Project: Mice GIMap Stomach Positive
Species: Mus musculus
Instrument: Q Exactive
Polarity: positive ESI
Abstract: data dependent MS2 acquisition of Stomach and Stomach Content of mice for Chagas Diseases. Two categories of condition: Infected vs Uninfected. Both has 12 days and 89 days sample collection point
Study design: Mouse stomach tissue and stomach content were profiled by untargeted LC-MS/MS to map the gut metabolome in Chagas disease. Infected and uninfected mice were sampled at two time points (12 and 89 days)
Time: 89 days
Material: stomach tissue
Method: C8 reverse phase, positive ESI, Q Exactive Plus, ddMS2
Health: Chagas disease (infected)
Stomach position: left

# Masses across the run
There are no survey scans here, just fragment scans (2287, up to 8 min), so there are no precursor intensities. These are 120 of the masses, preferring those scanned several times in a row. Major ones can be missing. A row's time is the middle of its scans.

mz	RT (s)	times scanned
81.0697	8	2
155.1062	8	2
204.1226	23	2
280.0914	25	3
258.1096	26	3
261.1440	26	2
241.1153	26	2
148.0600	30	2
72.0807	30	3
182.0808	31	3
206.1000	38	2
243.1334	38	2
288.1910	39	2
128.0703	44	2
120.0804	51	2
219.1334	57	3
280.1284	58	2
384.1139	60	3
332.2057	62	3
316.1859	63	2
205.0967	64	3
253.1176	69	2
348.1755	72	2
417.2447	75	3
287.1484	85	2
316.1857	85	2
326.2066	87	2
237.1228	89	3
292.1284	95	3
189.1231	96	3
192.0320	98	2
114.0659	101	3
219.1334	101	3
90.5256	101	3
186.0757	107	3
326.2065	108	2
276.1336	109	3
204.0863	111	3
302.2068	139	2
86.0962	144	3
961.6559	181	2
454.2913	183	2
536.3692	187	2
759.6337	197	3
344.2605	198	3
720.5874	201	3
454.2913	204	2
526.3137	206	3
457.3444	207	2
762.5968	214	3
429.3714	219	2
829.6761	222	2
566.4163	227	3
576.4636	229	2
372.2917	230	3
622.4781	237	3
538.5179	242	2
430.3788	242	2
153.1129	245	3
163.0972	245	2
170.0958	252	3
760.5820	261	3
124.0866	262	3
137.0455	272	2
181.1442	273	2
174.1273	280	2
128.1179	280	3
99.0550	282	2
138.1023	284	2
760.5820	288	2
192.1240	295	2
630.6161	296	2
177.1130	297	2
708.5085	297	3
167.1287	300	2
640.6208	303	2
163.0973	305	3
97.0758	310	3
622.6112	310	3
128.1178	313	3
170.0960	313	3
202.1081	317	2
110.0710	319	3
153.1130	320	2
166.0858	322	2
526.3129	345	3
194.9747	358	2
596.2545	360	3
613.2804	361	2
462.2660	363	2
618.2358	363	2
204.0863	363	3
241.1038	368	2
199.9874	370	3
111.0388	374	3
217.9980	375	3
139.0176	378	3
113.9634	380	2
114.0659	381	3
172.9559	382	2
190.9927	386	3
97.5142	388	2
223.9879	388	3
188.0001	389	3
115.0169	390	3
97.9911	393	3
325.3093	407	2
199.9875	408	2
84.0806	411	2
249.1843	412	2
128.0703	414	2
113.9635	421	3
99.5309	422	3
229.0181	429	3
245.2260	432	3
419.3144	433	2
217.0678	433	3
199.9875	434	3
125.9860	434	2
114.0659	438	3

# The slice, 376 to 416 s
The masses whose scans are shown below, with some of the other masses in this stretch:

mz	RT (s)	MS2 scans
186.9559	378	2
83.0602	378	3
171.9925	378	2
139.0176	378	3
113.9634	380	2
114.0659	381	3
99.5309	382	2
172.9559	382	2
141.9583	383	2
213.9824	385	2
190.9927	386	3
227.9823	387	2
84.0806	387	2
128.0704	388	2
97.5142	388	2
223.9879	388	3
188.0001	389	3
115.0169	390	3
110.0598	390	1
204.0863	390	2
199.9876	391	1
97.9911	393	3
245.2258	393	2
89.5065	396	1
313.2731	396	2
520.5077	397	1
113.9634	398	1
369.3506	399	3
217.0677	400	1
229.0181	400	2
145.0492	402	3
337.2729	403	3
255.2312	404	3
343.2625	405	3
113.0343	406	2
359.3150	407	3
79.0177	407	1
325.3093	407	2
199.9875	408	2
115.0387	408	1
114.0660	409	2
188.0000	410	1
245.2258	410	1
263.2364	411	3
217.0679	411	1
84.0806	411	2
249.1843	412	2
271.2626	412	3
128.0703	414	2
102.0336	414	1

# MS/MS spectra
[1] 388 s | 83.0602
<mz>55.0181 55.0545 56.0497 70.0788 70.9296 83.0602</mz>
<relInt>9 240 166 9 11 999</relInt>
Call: Ion C4H7N2+, likely [M+H]+ of C4H6N2; structure open.

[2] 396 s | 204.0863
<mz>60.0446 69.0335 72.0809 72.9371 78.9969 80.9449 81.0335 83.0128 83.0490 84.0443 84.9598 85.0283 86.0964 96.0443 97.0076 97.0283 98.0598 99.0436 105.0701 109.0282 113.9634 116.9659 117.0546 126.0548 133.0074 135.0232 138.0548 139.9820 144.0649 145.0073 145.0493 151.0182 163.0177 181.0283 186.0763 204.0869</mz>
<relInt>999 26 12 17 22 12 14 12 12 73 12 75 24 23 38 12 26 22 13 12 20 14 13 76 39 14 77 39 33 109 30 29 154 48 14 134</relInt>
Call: Ion formula C8H14NO5+; adduct and structure open.
Ranked candidates: N-Acetyl-glucopyranosylamine, CC(=O)NC1OC(CO)C(O)C(O)C1O as [M+H-H2O]+, p=0.18; N-acetylglucosamine, CC(=O)NC1C(O)OC(CO)C(O)C1O as [M+H-H2O]+, p=0.06; CC(=O)NC1C(O)C2COC(O2)C1O as [M+H]+, p=0.06; other, p=0.70
Peak formulas, by exact mass: m/z 60.0446 C2H6NO+; m/z 84.0443 C4H6NO+; m/z 85.0283 C4H5O2+; m/z 126.0548 C6H8NO2+ loss of C2H6O3; m/z 138.0548 C7H8NO2+; m/z 204.0869 C8H14NO5+ (precursor)

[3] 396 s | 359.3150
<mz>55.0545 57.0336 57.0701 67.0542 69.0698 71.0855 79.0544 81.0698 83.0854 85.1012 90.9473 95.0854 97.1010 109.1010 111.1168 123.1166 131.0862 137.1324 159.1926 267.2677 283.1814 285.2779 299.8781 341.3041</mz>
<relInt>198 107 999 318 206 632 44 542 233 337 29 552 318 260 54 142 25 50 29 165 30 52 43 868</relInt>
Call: Ion C21H43O4+, likely [M+H]+ of C21H42O4; structure open. Likely class: Glycerolipids.
Peak formulas, by exact mass: m/z 55.0545 C4H7+; m/z 57.0336 C3H5O+; m/z 57.0701 C4H9+; m/z 67.0542 C5H7+; m/z 69.0698 C5H9+; m/z 71.0855 C5H11+; m/z 79.0544 C6H7+; m/z 81.0698 C6H9+; m/z 83.0854 C6H11+; m/z 85.1012 C6H13+; m/z 95.0854 C7H11+; m/z 97.1010 C7H13+; m/z 109.1010 C8H13+; m/z 111.1168 C8H15+; m/z 123.1166 C9H15+; m/z 137.1324 C10H17+; m/z 267.2677 C18H35O+ loss of C3H8O3; m/z 285.2779 C18H37O2+ loss of C3H6O2; m/z 341.3041 C21H41O3+ loss of H2O

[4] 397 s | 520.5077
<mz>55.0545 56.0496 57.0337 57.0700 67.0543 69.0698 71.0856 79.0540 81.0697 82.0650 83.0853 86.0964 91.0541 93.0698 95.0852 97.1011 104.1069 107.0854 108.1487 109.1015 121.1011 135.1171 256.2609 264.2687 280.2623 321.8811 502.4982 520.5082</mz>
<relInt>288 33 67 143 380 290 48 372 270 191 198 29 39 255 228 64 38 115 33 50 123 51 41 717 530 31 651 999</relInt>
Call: Cer 18:1;O2/16:0, C34H67NO3, [M+H-H2O]+; ceramide by its class-specific fragments.
Peak formulas, by exact mass: m/z 55.0545 C4H7+; m/z 56.0496 C3H6N+; m/z 57.0337 C3H5O+; m/z 57.0700 C4H9+; m/z 67.0543 C5H7+; m/z 69.0698 C5H9+; m/z 71.0856 C5H11+; m/z 79.0540 C6H7+; m/z 81.0697 C6H9+; m/z 82.0650 C5H8N+; m/z 83.0853 C6H11+; m/z 91.0541 C7H7+; m/z 93.0698 C7H9+; m/z 95.0852 C7H11+; m/z 97.1011 C7H13+; m/z 107.0854 C8H11+; m/z 109.1015 C8H13+; m/z 121.1011 C9H13+; m/z 135.1171 C10H15+; m/z 264.2687 C18H34N+; m/z 280.2623 C18H34NO+; m/z 502.4982 C34H64NO+ loss of H2O; m/z 520.5082 C34H66NO2+ (precursor)

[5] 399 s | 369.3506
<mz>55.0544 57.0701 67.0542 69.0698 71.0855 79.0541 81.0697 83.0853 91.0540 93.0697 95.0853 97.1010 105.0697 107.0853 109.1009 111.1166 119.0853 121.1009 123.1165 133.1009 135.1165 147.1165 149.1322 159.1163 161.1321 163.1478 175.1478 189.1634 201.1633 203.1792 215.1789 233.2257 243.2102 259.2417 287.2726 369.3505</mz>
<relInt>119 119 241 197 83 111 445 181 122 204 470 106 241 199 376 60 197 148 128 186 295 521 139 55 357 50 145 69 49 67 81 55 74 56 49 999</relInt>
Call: Ion formula C27H45+; adduct and structure open.
Peak formulas, by exact mass: m/z 55.0544 C4H7+; m/z 57.0701 C4H9+; m/z 67.0542 C5H7+; m/z 69.0698 C5H9+; m/z 71.0855 C5H11+; m/z 79.0541 C6H7+; m/z 81.0697 C6H9+; m/z 83.0853 C6H11+; m/z 91.0540 C7H7+; m/z 93.0697 C7H9+; m/z 95.0853 C7H11+; m/z 97.1010 C7H13+; m/z 105.0697 C8H9+; m/z 107.0853 C8H11+; m/z 109.1009 C8H13+; m/z 111.1166 C8H15+; m/z 119.0853 C9H11+; m/z 121.1009 C9H13+; m/z 123.1165 C9H15+; m/z 133.1009 C10H13+; m/z 135.1165 C10H15+; m/z 147.1165 C11H15+; m/z 149.1322 C11H17+; m/z 159.1163 C12H15+; m/z 161.1321 C12H17+; m/z 163.1478 C12H19+; m/z 175.1478 C13H19+; m/z 189.1634 C14H21+; m/z 201.1633 C15H21+; m/z 203.1792 C15H23+; m/z 215.1789 C16H23+; m/z 233.2257 C17H29+; m/z 243.2102 C18H27+; m/z 259.2417 C19H31+; m/z 287.2726 C21H35+ loss of C6H10; m/z 369.3505 C27H45+ (precursor)

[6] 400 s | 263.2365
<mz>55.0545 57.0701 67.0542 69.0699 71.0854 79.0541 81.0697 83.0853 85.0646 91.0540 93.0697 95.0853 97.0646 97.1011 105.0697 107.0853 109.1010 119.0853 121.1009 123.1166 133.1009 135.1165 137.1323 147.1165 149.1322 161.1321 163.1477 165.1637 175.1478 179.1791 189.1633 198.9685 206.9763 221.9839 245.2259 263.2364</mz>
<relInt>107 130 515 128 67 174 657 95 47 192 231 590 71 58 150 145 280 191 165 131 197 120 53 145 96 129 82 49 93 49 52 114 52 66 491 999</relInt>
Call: Ion formula C18H31O+; adduct and structure open.
Peak formulas, by exact mass: m/z 55.0545 C4H7+; m/z 57.0701 C4H9+; m/z 67.0542 C5H7+; m/z 69.0699 C5H9+; m/z 71.0854 C5H11+; m/z 79.0541 C6H7+; m/z 81.0697 C6H9+; m/z 83.0853 C6H11+; m/z 85.0646 C5H9O+; m/z 91.0540 C7H7+; m/z 93.0697 C7H9+; m/z 95.0853 C7H11+; m/z 97.0646 C6H9O+; m/z 97.1011 C7H13+; m/z 105.0697 C8H9+; m/z 107.0853 C8H11+; m/z 109.1010 C8H13+; m/z 119.0853 C9H11+; m/z 121.1009 C9H13+; m/z 123.1166 C9H15+; m/z 133.1009 C10H13+; m/z 135.1165 C10H15+; m/z 137.1323 C10H17+; m/z 147.1165 C11H15+; m/z 149.1322 C11H17+; m/z 161.1321 C12H17+; m/z 163.1477 C12H19+; m/z 165.1637 C12H21+ loss of C6H10O; m/z 175.1478 C13H19+ loss of C5H12O; m/z 179.1791 C13H23+ loss of C5H8O; m/z 189.1633 C14H21+ loss of C4H10O; m/z 245.2259 C18H29+ loss of H2O; m/z 263.2364 C18H31O+ (precursor)

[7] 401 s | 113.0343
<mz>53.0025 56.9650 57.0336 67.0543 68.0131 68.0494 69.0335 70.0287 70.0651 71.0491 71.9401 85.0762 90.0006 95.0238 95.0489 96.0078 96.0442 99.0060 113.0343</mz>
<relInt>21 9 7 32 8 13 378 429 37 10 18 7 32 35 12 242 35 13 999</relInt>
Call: Ion formula C4H5N2O2+; adduct and structure open.
Peak formulas, by exact mass: m/z 53.0025 C3HO+ loss of CH4N2O; m/z 70.0287 C3H4NO+ loss of HNCO; m/z 95.0238 C4H3N2O+ loss of H2O; m/z 96.0078 C4H2NO2+ loss of NH3; m/z 113.0343 C4H5N2O2+ (precursor)

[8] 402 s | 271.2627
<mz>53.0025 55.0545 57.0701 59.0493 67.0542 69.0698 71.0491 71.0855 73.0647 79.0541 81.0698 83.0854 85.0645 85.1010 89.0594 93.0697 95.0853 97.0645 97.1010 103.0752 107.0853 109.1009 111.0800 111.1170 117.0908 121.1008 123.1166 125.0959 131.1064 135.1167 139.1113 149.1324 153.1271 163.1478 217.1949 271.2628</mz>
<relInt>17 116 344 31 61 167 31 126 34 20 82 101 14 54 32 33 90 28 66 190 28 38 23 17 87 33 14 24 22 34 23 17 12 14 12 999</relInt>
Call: Ion C17H35O2+, likely [M+H]+ of C17H34O2; structure open.
Ranked candidates for C17H34O2 [M+H]+: Methyl hexadecanoate, CCCCCCCCCCCCCCCC(=O)OC, p=0.19; other, p=0.81
Peak formulas, by exact mass: m/z 55.0545 C4H7+; m/z 57.0701 C4H9+; m/z 59.0493 C3H7O+; m/z 67.0542 C5H7+; m/z 69.0698 C5H9+; m/z 71.0491 C4H7O+; m/z 71.0855 C5H11+; m/z 73.0647 C4H9O+; m/z 79.0541 C6H7+; m/z 81.0698 C6H9+; m/z 83.0854 C6H11+; m/z 85.1010 C6H13+; m/z 93.0697 C7H9+; m/z 95.0853 C7H11+; m/z 97.0645 C6H9O+; m/z 97.1010 C7H13+; m/z 103.0752 C5H11O2+; m/z 107.0853 C8H11+; m/z 109.1009 C8H13+; m/z 111.0800 C7H11O+; m/z 111.1170 C8H15+; m/z 117.0908 C6H13O2+; m/z 121.1008 C9H13+; m/z 123.1166 C9H15+; m/z 125.0959 C8H13O+; m/z 131.1064 C7H15O2+; m/z 135.1167 C10H15+; m/z 139.1113 C9H15O+; m/z 149.1324 C11H17+; m/z 271.2628 C17H35O2+ (precursor)

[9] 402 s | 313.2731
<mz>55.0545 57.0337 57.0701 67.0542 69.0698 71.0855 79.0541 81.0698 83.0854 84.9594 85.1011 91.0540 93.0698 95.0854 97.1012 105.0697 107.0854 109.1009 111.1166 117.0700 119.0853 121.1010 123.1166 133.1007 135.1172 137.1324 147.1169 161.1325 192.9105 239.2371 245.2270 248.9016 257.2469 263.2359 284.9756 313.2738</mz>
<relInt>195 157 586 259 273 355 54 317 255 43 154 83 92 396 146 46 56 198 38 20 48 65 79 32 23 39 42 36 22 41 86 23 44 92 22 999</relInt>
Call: Ion formula C19H37O3+; adduct and structure open.
Peak formulas, by exact mass: m/z 55.0545 C4H7+; m/z 57.0337 C3H5O+; m/z 57.0701 C4H9+; m/z 67.0542 C5H7+; m/z 69.0698 C5H9+; m/z 71.0855 C5H11+; m/z 79.0541 C6H7+; m/z 81.0698 C6H9+; m/z 83.0854 C6H11+; m/z 85.1011 C6H13+; m/z 91.0540 C7H7+; m/z 93.0698 C7H9+; m/z 95.0854 C7H11+; m/z 97.1012 C7H13+; m/z 105.0697 C8H9+; m/z 107.0854 C8H11+; m/z 109.1009 C8H13+; m/z 111.1166 C8H15+; m/z 119.0853 C9H11+; m/z 121.1010 C9H13+; m/z 123.1166 C9H15+; m/z 133.1007 C10H13+; m/z 137.1324 C10H17+; m/z 147.1169 C11H15+; m/z 161.1325 C12H17+; m/z 239.2371 C16H31O+ loss of C3H6O2; m/z 257.2469 C16H33O2+ loss of C3H4O; m/z 263.2359 C18H31O+; m/z 313.2738 C19H37O3+ (precursor)

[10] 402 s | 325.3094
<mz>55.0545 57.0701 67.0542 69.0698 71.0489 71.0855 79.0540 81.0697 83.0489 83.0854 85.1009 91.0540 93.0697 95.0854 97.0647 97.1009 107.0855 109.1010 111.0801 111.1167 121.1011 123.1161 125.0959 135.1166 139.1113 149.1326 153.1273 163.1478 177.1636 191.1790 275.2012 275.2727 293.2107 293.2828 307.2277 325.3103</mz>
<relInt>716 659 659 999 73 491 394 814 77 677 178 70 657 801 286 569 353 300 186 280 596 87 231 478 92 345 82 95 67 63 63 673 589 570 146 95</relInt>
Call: Ion formula C21H41O2+; adduct and structure open.
Peak formulas, by exact mass: m/z 55.0545 C4H7+; m/z 57.0701 C4H9+; m/z 67.0542 C5H7+; m/z 69.0698 C5H9+; m/z 71.0489 C4H7O+; m/z 71.0855 C5H11+; m/z 79.0540 C6H7+; m/z 81.0697 C6H9+; m/z 83.0489 C5H7O+; m/z 83.0854 C6H11+; m/z 85.1009 C6H13+; m/z 91.0540 C7H7+; m/z 93.0697 C7H9+; m/z 95.0854 C7H11+; m/z 97.0647 C6H9O+; m/z 97.1009 C7H13+; m/z 107.0855 C8H11+; m/z 109.1010 C8H13+; m/z 111.0801 C7H11O+; m/z 111.1167 C8H15+; m/z 121.1011 C9H13+; m/z 123.1161 C9H15+; m/z 125.0959 C8H13O+; m/z 135.1166 C10H15+; m/z 139.1113 C9H15O+; m/z 149.1326 C11H17+; m/z 153.1273 C10H17O+; m/z 163.1478 C12H19+; m/z 177.1636 C13H21+; m/z 275.2727 C20H35+; m/z 293.2828 C20H37O+ loss of CH4O; m/z 325.3103 C21H41O2+ (precursor)

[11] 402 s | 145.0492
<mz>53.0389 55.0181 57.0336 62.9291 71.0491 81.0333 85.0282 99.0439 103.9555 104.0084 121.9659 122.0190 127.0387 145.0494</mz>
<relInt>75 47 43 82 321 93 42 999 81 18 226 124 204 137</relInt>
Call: Ion formula C6H9O4+; adduct and structure open.
Peak formulas, by exact mass: m/z 53.0389 C4H5+ loss of C2H4O4; m/z 55.0181 C3H3O+ loss of C3H6O3; m/z 57.0336 C3H5O+ loss of C3H4O3; m/z 71.0491 C4H7O+ loss of C2H2O3; m/z 81.0333 C5H5O+ loss of CH2O2 + H2O; m/z 85.0282 C4H5O2+ loss of C2H4O2; m/z 99.0439 C5H7O2+ loss of CH2O2; m/z 127.0387 C6H7O3+ loss of H2O; m/z 145.0494 C6H9O4+ (precursor)

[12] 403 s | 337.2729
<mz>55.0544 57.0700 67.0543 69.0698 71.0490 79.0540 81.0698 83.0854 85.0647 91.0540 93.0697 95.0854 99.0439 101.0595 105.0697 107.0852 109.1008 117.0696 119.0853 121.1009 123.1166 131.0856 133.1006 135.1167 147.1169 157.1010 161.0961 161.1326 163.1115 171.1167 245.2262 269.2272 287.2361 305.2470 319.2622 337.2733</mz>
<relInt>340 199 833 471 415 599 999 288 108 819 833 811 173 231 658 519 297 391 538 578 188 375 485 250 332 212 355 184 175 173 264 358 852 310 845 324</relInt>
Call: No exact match. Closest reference: Oxandrolone, CC12COC(=O)CC1CCC1C2CCC2(C)C1CCC2(C)O ([M+H]+ 307.2268), shifted by +30.0470 (+C2H6). That gives C21H36O3 ([M+H]+). Treat the relationship as a lead only.
Peak formulas, by exact mass: m/z 55.0544 C4H7+; m/z 67.0543 C5H7+; m/z 69.0698 C5H9+; m/z 71.0490 C4H7O+; m/z 79.0540 C6H7+; m/z 81.0698 C6H9+; m/z 83.0854 C6H11+; m/z 91.0540 C7H7+; m/z 93.0697 C7H9+; m/z 95.0854 C7H11+; m/z 105.0697 C8H9+; m/z 107.0852 C8H11+; m/z 109.1008 C8H13+; m/z 117.0696 C9H9+; m/z 119.0853 C9H11+; m/z 121.1009 C9H13+; m/z 123.1166 C9H15+; m/z 131.0856 C10H11+; m/z 133.1006 C10H13+; m/z 135.1167 C10H15+; m/z 147.1169 C11H15+; m/z 157.1010 C12H13+; m/z 161.1326 C12H17+; m/z 171.1167 C13H15+; m/z 319.2622 C21H35O2+ loss of H2O; m/z 337.2733 C21H37O3+ (precursor)

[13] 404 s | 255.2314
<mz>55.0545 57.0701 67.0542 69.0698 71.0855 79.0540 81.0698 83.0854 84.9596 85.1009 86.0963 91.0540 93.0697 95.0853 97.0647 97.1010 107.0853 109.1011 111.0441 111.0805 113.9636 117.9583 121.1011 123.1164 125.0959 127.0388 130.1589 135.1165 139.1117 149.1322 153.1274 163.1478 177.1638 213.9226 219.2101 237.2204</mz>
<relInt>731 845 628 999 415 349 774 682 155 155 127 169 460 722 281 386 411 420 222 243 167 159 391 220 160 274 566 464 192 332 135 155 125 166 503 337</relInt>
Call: Neutral formula C16H32O3 ([M+H-H2O]+); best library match 16-hydroxypalmitic acid, SMILES O=C(O)CCCCCCCCCCCCCCCO. In shorthand, FA 16:0;O. Chain, branch and double-bond positions are not determined.
Peak formulas, by exact mass: m/z 55.0545 C4H7+; m/z 57.0701 C4H9+; m/z 67.0542 C5H7+; m/z 69.0698 C5H9+; m/z 71.0855 C5H11+; m/z 79.0540 C6H7+; m/z 81.0698 C6H9+; m/z 83.0854 C6H11+; m/z 85.1009 C6H13+; m/z 91.0540 C7H7+; m/z 93.0697 C7H9+; m/z 95.0853 C7H11+; m/z 97.0647 C6H9O+; m/z 97.1010 C7H13+; m/z 107.0853 C8H11+; m/z 109.1011 C8H13+; m/z 111.0805 C7H11O+; m/z 121.1011 C9H13+; m/z 123.1164 C9H15+; m/z 125.0959 C8H13O+; m/z 135.1165 C10H15+; m/z 139.1117 C9H15O+; m/z 153.1274 C10H17O+; m/z 177.1638 C13H21+; m/z 219.2101 C16H27+ loss of 2 H2O; m/z 237.2204 C16H29O+ loss of H2O

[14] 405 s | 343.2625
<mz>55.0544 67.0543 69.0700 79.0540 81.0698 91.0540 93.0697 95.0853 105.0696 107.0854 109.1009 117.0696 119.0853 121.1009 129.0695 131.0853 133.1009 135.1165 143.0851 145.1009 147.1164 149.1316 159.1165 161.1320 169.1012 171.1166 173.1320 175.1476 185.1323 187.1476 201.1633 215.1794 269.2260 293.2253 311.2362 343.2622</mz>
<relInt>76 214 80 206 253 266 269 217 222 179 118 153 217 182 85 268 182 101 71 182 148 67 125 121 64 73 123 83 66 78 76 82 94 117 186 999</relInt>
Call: Ion formula C23H35O2+; adduct and structure open.
Peak formulas, by exact mass: m/z 55.0544 C4H7+; m/z 67.0543 C5H7+; m/z 69.0700 C5H9+; m/z 79.0540 C6H7+; m/z 81.0698 C6H9+; m/z 91.0540 C7H7+; m/z 93.0697 C7H9+; m/z 95.0853 C7H11+; m/z 105.0696 C8H9+; m/z 107.0854 C8H11+; m/z 109.1009 C8H13+; m/z 117.0696 C9H9+; m/z 119.0853 C9H11+; m/z 121.1009 C9H13+; m/z 129.0695 C10H9+; m/z 131.0853 C10H11+; m/z 133.1009 C10H13+; m/z 135.1165 C10H15+; m/z 143.0851 C11H11+; m/z 145.1009 C11H13+; m/z 147.1164 C11H15+; m/z 149.1316 C11H17+; m/z 159.1165 C12H15+; m/z 161.1320 C12H17+; m/z 169.1012 C13H13+; m/z 171.1166 C13H15+; m/z 173.1320 C13H17+; m/z 175.1476 C13H19+; m/z 185.1323 C14H17+; m/z 187.1476 C14H19+; m/z 201.1633 C15H21+; m/z 215.1794 C16H23+; m/z 269.2260 C20H29+ loss of C3H6O2; m/z 293.2253 C22H29+; m/z 311.2362 C22H31O+ loss of CH4O; m/z 343.2622 C23H35O2+ (precursor)

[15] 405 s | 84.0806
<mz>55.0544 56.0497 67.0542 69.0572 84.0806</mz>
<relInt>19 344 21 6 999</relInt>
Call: Ion formula C5H10N+; adduct and structure open.
Ranked candidates: Prolinol, OCC1CCCN1 as [M+H-H2O]+, p=0.21; piperidin-3-ol, OC1CCCNC1 as [M+H-H2O]+, p=0.10; Tetrahydropyridine, C1=CNCCC1 as [M+H]+, p=0.05; other, p=0.64
Peak formulas, by exact mass: m/z 55.0544 C4H7+ loss of CH3N; m/z 56.0497 C3H6N+ loss of C2H4; m/z 67.0542 C5H7+ loss of NH3; m/z 84.0806 C5H10N+ (precursor)

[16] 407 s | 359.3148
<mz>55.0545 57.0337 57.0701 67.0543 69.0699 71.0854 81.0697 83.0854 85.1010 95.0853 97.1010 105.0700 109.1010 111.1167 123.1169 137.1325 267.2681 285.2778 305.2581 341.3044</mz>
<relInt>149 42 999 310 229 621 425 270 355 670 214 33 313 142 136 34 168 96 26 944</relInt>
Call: Ion C21H43O4+, likely [M+H]+ of C21H42O4; structure open.
Peak formulas, by exact mass: m/z 55.0545 C4H7+; m/z 57.0337 C3H5O+; m/z 57.0701 C4H9+; m/z 67.0543 C5H7+; m/z 69.0699 C5H9+; m/z 71.0854 C5H11+; m/z 81.0697 C6H9+; m/z 83.0854 C6H11+; m/z 85.1010 C6H13+; m/z 95.0853 C7H11+; m/z 97.1010 C7H13+; m/z 109.1010 C8H13+; m/z 111.1167 C8H15+; m/z 123.1169 C9H15+; m/z 267.2681 C18H35O+ loss of C3H8O3; m/z 285.2778 C18H37O2+ loss of C3H6O2; m/z 341.3044 C21H41O3+ loss of H2O

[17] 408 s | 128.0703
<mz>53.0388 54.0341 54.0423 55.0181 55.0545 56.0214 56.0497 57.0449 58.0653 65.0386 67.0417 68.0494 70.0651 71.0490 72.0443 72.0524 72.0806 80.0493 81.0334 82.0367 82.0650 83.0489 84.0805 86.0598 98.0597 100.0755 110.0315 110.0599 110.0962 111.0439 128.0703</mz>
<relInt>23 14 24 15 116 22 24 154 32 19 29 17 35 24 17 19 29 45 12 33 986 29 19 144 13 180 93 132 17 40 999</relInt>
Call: Ion formula C6H10NO2+; adduct and structure open.
Peak formulas, by exact mass: m/z 55.0545 C4H7+ loss of C2H3NO2; m/z 80.0493 C5H6N+ loss of CH4O2; m/z 82.0650 C5H8N+ loss of CH2O2; m/z 86.0598 C4H8NO+ loss of C2H2O; m/z 100.0755 C5H10NO+ loss of CO; m/z 110.0599 C6H8NO+ loss of H2O; m/z 111.0439 C6H7O2+ loss of NH3; m/z 128.0703 C6H10NO2+ (precursor)

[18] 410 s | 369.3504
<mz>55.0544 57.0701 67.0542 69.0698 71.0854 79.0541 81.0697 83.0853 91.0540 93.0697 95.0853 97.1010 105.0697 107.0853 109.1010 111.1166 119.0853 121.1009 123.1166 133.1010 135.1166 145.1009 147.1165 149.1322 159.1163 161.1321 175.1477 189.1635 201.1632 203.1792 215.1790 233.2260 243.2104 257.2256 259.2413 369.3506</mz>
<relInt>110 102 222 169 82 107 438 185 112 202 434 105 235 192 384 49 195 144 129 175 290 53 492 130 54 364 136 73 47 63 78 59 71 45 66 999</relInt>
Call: Ion formula C27H45+; adduct and structure open. Likely class: Steroids and steroid derivatives.
Peak formulas, by exact mass: m/z 55.0544 C4H7+; m/z 57.0701 C4H9+; m/z 67.0542 C5H7+; m/z 69.0698 C5H9+; m/z 71.0854 C5H11+; m/z 79.0541 C6H7+; m/z 81.0697 C6H9+; m/z 83.0853 C6H11+; m/z 91.0540 C7H7+; m/z 93.0697 C7H9+; m/z 95.0853 C7H11+; m/z 97.1010 C7H13+; m/z 105.0697 C8H9+; m/z 107.0853 C8H11+; m/z 109.1010 C8H13+; m/z 111.1166 C8H15+; m/z 119.0853 C9H11+; m/z 121.1009 C9H13+; m/z 123.1166 C9H15+; m/z 133.1010 C10H13+; m/z 135.1166 C10H15+; m/z 145.1009 C11H13+; m/z 147.1165 C11H15+; m/z 149.1322 C11H17+; m/z 159.1163 C12H15+; m/z 161.1321 C12H17+; m/z 175.1477 C13H19+; m/z 189.1635 C14H21+; m/z 201.1632 C15H21+; m/z 203.1792 C15H23+; m/z 215.1790 C16H23+; m/z 233.2260 C17H29+; m/z 243.2104 C18H27+; m/z 257.2256 C19H29+; m/z 259.2413 C19H31+; m/z 369.3506 C27H45+ (precursor)

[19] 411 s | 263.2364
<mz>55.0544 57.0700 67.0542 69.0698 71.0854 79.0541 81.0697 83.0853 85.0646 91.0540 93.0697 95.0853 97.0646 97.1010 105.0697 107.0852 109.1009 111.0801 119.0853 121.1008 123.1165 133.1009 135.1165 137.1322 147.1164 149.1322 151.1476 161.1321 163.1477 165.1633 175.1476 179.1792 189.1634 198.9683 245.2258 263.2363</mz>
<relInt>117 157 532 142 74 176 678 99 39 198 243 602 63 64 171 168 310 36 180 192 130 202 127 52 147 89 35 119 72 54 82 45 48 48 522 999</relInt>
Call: Ion formula C18H31O+; adduct and structure open.
Peak formulas, by exact mass: m/z 55.0544 C4H7+; m/z 57.0700 C4H9+; m/z 67.0542 C5H7+; m/z 69.0698 C5H9+; m/z 71.0854 C5H11+; m/z 79.0541 C6H7+; m/z 81.0697 C6H9+; m/z 83.0853 C6H11+; m/z 85.0646 C5H9O+; m/z 91.0540 C7H7+; m/z 93.0697 C7H9+; m/z 95.0853 C7H11+; m/z 97.0646 C6H9O+; m/z 97.1010 C7H13+; m/z 105.0697 C8H9+; m/z 107.0852 C8H11+; m/z 109.1009 C8H13+; m/z 111.0801 C7H11O+; m/z 119.0853 C9H11+; m/z 121.1008 C9H13+; m/z 123.1165 C9H15+; m/z 133.1009 C10H13+; m/z 135.1165 C10H15+; m/z 137.1322 C10H17+; m/z 147.1164 C11H15+; m/z 149.1322 C11H17+; m/z 151.1476 C11H19+; m/z 161.1321 C12H17+; m/z 163.1477 C12H19+; m/z 165.1633 C12H21+ loss of C6H10O; m/z 175.1476 C13H19+ loss of C5H12O; m/z 179.1792 C13H23+ loss of C5H8O; m/z 189.1634 C14H21+ loss of C4H10O; m/z 245.2258 C18H29+ loss of H2O; m/z 263.2363 C18H31O+ (precursor)

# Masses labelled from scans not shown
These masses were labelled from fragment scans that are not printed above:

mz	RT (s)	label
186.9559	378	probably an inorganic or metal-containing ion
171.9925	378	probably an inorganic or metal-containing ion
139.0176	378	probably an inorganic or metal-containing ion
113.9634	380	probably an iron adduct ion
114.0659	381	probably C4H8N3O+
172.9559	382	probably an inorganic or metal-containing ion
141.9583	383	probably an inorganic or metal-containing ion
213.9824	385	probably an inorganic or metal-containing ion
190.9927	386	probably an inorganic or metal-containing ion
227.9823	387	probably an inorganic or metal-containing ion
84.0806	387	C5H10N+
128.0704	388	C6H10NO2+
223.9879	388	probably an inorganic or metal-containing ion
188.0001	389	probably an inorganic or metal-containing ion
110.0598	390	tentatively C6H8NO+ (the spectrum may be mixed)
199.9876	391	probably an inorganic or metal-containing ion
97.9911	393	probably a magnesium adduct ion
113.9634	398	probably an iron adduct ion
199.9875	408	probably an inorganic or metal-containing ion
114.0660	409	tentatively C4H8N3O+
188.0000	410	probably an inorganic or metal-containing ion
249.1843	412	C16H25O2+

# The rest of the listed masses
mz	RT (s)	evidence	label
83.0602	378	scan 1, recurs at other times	probably C4H6N2 [M+H]+ (perhaps background, or a peak's tail)
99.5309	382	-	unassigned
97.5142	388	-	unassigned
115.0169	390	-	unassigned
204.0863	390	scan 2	C8H14NO5+
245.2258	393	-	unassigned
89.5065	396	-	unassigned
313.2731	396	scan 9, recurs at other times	C19H37O3+ (perhaps background, or a peak's tail)
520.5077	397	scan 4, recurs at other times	Cer 18:1;O2/16:0, C34H67NO3 [M+H-H2O]+ (perhaps background, or a peak's tail)
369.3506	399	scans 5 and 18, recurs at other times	C27H45+ (perhaps background, or a peak's tail)
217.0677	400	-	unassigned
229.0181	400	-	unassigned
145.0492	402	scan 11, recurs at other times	C6H9O4+ (perhaps background, or a peak's tail)
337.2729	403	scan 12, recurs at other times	probably C21H36O3 [M+H]+ (perhaps background, or a peak's tail)
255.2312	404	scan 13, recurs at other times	putatively 16-hydroxypalmitic acid or an isomer, C16H32O3 [M+H-H2O]+ (perhaps background, or a peak's tail)
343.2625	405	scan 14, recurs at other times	C23H35O2+ (perhaps background, or a peak's tail)
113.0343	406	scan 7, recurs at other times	C4H5N2O2+ (perhaps background, or a peak's tail)
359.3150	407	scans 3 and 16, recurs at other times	probably C21H42O4 [M+H]+ (perhaps background, or a peak's tail)
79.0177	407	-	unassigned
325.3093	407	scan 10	C21H41O2+
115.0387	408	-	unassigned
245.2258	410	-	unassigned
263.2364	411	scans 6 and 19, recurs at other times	C18H31O+ (perhaps background, or a peak's tail)
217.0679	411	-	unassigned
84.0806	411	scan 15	C5H10N+
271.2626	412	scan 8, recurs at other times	probably C17H34O2 [M+H]+ (perhaps background, or a peak's tail)
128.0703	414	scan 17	C6H10NO2+
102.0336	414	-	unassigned